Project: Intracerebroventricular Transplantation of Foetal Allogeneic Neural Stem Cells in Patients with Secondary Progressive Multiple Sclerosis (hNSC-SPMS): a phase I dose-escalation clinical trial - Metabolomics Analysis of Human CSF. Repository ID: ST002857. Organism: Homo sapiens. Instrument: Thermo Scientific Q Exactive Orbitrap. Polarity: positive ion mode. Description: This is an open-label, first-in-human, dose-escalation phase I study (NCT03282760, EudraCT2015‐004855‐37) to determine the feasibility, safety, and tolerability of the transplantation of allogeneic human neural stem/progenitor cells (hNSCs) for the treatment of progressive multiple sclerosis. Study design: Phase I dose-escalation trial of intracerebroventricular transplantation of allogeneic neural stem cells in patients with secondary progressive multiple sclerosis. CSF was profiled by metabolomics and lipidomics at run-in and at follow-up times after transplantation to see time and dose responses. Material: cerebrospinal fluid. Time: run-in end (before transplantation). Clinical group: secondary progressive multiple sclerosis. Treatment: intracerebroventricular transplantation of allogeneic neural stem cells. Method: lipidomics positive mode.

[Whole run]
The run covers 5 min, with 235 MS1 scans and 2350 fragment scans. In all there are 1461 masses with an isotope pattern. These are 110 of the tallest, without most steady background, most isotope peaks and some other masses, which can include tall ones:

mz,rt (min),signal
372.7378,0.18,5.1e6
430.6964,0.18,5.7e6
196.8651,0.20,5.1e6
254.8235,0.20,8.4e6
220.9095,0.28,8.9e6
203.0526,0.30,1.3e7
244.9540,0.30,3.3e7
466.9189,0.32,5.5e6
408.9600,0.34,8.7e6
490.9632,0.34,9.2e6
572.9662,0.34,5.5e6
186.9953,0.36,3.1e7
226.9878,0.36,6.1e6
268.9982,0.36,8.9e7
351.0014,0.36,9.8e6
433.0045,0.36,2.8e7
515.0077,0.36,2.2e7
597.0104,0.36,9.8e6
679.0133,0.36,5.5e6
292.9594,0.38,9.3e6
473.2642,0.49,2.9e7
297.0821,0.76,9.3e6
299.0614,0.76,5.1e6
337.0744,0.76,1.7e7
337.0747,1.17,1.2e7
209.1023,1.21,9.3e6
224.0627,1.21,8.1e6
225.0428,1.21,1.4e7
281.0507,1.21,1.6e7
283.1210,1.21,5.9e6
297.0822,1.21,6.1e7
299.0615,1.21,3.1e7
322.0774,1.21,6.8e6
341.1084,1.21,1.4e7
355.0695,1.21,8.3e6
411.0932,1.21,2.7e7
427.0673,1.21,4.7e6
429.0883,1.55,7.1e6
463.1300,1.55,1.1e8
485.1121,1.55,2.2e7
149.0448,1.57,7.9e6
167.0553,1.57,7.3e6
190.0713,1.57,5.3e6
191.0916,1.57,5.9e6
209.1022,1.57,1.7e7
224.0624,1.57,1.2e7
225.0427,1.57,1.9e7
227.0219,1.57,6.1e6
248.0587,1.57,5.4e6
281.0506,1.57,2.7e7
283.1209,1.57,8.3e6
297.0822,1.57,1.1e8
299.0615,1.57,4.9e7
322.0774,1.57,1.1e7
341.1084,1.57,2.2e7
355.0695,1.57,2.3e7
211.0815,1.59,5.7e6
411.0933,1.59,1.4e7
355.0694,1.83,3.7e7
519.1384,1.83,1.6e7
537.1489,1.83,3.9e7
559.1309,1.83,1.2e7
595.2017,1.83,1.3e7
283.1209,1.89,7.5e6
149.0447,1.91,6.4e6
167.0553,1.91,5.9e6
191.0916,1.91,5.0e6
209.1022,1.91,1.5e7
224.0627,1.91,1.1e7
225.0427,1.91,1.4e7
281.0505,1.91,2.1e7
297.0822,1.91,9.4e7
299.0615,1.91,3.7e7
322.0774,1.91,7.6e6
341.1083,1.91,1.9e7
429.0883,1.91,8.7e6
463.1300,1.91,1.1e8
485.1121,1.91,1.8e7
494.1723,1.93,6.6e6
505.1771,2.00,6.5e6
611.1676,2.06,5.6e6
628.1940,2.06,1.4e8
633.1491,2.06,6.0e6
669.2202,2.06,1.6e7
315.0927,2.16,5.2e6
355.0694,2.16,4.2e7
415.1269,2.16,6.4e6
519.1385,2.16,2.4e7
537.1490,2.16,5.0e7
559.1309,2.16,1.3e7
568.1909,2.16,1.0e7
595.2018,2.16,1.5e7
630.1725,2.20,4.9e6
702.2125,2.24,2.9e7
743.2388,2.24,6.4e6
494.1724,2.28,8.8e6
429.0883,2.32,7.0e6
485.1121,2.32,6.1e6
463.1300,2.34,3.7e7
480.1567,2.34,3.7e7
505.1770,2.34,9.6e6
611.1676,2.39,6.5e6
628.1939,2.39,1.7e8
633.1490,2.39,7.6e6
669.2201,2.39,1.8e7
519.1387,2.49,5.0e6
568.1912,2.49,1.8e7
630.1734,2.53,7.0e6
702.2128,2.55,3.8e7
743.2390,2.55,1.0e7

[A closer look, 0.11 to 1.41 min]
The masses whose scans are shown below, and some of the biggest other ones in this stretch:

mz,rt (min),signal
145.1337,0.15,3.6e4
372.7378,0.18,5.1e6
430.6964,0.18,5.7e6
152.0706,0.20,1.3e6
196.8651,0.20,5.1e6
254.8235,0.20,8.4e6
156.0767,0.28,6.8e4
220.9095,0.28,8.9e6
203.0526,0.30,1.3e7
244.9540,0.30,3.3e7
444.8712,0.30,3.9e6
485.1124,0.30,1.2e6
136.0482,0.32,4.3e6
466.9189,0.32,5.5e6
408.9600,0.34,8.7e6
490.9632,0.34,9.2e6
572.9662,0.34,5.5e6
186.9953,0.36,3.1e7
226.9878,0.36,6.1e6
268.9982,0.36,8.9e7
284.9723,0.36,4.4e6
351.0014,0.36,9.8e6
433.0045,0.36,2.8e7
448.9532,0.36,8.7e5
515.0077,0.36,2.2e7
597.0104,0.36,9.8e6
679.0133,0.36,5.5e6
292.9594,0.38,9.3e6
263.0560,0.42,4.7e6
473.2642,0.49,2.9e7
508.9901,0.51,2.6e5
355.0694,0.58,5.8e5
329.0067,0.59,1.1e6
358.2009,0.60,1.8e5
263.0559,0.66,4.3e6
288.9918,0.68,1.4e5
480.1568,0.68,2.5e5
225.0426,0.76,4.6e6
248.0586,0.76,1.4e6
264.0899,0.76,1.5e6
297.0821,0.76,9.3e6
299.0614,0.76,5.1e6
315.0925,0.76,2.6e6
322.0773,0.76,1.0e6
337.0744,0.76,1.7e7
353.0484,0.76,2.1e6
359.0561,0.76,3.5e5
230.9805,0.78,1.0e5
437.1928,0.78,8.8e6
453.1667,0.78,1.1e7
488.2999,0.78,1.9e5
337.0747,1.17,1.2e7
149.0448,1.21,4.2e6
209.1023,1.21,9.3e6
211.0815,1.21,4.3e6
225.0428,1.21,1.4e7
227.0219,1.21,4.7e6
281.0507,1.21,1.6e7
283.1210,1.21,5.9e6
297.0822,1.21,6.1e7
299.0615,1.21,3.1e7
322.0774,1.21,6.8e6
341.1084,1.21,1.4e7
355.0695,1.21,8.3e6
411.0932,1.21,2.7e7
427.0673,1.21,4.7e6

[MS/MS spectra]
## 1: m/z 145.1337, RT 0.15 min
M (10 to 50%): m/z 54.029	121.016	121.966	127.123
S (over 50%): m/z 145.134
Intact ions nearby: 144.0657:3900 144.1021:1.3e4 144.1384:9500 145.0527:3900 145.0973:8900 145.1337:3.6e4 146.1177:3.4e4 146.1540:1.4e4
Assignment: Likely formula C7H16N2O ([M+H]+, ion C7H17N2O+).

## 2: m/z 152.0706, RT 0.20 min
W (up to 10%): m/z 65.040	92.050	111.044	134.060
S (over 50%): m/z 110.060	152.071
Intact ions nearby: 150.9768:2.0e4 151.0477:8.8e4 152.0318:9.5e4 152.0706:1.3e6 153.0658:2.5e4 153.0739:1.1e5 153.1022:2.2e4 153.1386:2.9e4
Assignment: Ion formula C8H10NO2+; adduct and structure open.
Fragment ions:
- 110.060 C6H8NO+
- 152.071 C8H10NO2+ precursor

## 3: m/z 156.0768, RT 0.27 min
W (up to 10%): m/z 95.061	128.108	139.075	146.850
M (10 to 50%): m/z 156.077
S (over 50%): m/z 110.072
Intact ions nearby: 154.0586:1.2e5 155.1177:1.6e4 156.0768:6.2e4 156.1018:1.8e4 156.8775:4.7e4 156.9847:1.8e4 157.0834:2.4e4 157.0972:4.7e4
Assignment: [M+H]+ of C6H9N3O2, probably histidine, NC(Cc1c[nH]cn1)C(=O)O. Likely class: Carboxylic acids and derivatives.
Fragment ions:
- 95.061 C5H7N2+
- 110.072 C5H8N3+ histidine immonium
- 156.077 C6H10N3O2+ precursor
Candidates for C6H9N3O2 [M+H]+, with the chance of each:
- histidine, NC(Cc1c[nH]cn1)C(=O)O (0.71)
- not listed (0.29)

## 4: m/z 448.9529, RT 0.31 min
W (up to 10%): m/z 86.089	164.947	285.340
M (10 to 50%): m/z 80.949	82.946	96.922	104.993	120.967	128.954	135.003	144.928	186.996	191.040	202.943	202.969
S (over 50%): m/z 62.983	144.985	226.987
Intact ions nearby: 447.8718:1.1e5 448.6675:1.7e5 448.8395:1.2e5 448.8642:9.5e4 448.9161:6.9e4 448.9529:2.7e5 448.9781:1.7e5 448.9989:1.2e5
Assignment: Reads as inorganic or metal-containing ion. The spectrum may be mixed.

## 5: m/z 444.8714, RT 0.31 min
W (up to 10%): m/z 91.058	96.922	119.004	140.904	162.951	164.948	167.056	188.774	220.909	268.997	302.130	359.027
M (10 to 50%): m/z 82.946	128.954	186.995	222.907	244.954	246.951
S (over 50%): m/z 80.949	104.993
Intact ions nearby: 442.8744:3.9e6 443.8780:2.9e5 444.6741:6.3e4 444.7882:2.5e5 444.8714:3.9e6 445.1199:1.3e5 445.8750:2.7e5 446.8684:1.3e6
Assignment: Reads as inorganic or metal-containing ion.

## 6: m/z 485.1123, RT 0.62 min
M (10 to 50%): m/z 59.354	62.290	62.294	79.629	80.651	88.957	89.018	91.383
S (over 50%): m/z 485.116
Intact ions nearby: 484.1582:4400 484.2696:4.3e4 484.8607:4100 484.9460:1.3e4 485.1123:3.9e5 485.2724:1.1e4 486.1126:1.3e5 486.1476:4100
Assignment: Tentative composition C23H21F3N2NaO3S+. This ion alone may not settle the call. Some main peaks are unassigned, so the spectrum may be mixed.

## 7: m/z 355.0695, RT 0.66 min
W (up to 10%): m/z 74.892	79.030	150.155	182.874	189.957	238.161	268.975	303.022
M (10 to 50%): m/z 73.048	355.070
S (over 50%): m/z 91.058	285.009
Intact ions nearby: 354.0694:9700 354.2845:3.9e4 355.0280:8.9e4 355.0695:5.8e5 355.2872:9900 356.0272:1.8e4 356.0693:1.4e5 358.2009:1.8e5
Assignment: Reads as siloxane background ion.

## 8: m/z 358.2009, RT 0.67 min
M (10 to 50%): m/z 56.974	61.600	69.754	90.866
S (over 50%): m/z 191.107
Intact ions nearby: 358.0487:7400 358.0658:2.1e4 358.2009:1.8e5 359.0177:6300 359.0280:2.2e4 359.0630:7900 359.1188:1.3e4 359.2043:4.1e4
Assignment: Ion formula C21H28NO4+; adduct and structure open. Some main peaks are unassigned, so the spectrum may be mixed.

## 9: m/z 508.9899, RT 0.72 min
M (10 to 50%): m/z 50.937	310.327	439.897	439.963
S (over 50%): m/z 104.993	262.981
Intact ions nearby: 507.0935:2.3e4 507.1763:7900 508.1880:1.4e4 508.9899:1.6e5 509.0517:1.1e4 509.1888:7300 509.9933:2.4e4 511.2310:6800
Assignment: Reads as inorganic or metal-containing ion.

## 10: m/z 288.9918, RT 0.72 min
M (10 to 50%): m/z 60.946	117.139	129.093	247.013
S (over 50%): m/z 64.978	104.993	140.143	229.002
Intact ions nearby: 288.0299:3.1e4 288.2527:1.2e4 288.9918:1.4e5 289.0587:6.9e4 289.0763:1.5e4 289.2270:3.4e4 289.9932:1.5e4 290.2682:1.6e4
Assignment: Not annotated.

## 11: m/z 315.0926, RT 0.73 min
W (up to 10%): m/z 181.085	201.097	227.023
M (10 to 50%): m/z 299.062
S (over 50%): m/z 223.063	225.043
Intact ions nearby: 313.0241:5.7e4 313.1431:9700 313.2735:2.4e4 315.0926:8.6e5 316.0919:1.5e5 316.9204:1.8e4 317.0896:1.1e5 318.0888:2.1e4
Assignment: Reads as siloxane background ion.

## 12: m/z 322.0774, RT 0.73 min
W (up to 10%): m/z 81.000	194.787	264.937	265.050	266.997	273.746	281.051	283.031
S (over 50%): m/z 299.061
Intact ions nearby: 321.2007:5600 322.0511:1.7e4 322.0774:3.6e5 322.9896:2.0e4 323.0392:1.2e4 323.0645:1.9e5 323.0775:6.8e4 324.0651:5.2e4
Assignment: Reads as siloxane background ion.

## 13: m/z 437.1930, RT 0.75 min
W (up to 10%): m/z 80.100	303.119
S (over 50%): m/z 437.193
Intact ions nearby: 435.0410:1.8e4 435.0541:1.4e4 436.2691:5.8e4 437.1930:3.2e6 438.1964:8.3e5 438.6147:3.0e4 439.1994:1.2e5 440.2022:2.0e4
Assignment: Ion formula C24H30NaO6+; adduct and structure open. This scan alone may not settle the call.

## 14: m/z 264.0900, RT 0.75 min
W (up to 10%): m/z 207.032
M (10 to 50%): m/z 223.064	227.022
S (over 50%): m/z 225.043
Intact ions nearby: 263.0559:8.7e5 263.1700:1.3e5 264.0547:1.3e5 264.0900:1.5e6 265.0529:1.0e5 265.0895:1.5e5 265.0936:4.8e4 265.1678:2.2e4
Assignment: Reads as siloxane background ion.

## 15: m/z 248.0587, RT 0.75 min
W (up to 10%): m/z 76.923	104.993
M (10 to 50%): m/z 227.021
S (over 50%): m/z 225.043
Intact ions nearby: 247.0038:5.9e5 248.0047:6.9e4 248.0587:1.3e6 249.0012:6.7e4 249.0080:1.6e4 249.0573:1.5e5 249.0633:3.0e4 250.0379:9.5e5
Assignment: Reads as siloxane background ion.

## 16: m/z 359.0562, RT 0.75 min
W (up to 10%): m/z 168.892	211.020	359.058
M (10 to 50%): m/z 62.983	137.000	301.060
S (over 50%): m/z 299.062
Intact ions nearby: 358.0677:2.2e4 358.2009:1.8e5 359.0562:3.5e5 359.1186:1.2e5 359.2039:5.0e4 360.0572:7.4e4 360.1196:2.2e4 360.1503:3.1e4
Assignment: Reads as siloxane background ion.

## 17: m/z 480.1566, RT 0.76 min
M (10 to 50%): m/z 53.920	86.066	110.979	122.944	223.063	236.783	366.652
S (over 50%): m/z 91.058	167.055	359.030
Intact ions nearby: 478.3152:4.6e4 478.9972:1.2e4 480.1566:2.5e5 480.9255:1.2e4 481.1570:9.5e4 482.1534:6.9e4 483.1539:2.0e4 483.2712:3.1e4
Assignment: Reads as siloxane background ion.

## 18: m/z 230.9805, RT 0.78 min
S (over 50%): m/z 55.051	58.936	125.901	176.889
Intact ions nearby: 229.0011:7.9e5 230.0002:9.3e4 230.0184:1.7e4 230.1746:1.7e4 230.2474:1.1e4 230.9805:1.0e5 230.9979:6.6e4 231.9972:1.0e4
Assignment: Reads as inorganic or metal-containing ion.

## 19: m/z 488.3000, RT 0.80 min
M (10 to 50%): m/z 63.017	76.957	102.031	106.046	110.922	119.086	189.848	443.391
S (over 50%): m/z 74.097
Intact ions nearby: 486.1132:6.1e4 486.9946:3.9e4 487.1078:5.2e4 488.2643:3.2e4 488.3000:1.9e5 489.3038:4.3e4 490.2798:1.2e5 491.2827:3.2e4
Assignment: Ranked ion formulas (unconfirmed): C28H42NO6+ 0.31; C20H46N3O8S+ 0.26.

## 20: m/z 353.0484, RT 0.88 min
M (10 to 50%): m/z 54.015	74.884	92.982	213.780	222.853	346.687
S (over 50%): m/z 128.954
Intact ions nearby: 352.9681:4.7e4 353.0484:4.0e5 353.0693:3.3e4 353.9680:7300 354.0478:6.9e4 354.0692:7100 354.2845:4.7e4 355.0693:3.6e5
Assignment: Reads as inorganic or metal-containing ion.

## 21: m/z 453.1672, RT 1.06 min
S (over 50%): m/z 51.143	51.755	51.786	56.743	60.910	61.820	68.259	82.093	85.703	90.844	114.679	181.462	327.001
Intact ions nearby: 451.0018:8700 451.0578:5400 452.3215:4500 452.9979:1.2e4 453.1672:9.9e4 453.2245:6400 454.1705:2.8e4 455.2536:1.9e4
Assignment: Tentative composition C24H30KO6+. This ion alone may not settle the call. Some main peaks are unassigned, so the spectrum may be mixed.

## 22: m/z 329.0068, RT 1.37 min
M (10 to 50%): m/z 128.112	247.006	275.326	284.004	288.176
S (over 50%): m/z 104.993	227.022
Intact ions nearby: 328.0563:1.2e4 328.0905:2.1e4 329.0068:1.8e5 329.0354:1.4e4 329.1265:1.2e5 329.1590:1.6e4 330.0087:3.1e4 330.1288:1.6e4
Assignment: Ranked ion formulas (unconfirmed): C12H10FN2O4S2+ 0.09.

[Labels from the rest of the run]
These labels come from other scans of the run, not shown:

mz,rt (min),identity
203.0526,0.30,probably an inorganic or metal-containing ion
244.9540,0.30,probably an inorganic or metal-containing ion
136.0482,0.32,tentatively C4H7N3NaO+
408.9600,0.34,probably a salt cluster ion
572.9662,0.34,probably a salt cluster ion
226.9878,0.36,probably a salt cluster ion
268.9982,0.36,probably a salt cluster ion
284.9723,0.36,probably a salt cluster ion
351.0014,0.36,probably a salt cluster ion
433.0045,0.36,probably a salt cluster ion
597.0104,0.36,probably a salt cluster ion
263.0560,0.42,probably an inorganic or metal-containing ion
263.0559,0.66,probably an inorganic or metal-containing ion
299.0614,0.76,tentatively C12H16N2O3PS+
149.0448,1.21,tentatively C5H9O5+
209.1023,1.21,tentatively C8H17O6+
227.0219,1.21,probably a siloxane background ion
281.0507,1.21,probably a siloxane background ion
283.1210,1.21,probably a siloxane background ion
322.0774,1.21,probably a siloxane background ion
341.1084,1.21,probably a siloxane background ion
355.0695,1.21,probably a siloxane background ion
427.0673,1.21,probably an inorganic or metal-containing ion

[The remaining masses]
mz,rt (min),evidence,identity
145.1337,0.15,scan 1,probably C7H16N2O [M+H]+
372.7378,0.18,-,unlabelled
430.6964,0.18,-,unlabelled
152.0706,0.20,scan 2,C8H10NO2+
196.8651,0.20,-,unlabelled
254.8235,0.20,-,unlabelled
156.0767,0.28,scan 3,"likely histidine, C6H9N3O2 [M+H]+"
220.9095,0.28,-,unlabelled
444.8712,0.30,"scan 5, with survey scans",probably an isotope peak of 442.8742
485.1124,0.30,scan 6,tentatively C23H21F3N2NaO3S+ (the spectrum may be mixed)
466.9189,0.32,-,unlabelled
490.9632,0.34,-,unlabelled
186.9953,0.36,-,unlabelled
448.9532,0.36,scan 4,probably an inorganic or metal-containing ion
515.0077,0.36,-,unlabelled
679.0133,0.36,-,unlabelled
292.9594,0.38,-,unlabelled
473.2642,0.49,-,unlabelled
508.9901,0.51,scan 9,probably an inorganic or metal-containing ion
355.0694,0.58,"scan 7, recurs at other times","probably a siloxane background ion (perhaps background, or a peak's tail)"
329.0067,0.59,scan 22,unlabelled
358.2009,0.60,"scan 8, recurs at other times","probably C21H28NO4+ (the spectrum may be mixed) (perhaps background, or a peak's tail)"
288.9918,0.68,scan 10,unlabelled
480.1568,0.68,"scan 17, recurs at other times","probably a siloxane background ion (perhaps background, or a peak's tail)"
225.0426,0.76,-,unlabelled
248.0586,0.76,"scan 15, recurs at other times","probably a siloxane background ion (perhaps background, or a peak's tail)"
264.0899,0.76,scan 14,probably a siloxane background ion
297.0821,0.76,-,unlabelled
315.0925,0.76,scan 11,probably a siloxane background ion
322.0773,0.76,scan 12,probably a siloxane background ion
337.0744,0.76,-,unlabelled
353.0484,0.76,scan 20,probably an inorganic or metal-containing ion
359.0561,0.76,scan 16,probably a siloxane background ion
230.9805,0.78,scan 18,probably an inorganic or metal-containing ion
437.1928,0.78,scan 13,probably C24H30NaO6+
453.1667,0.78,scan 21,tentatively C24H30KO6+ (the spectrum may be mixed)
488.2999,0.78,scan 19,unlabelled
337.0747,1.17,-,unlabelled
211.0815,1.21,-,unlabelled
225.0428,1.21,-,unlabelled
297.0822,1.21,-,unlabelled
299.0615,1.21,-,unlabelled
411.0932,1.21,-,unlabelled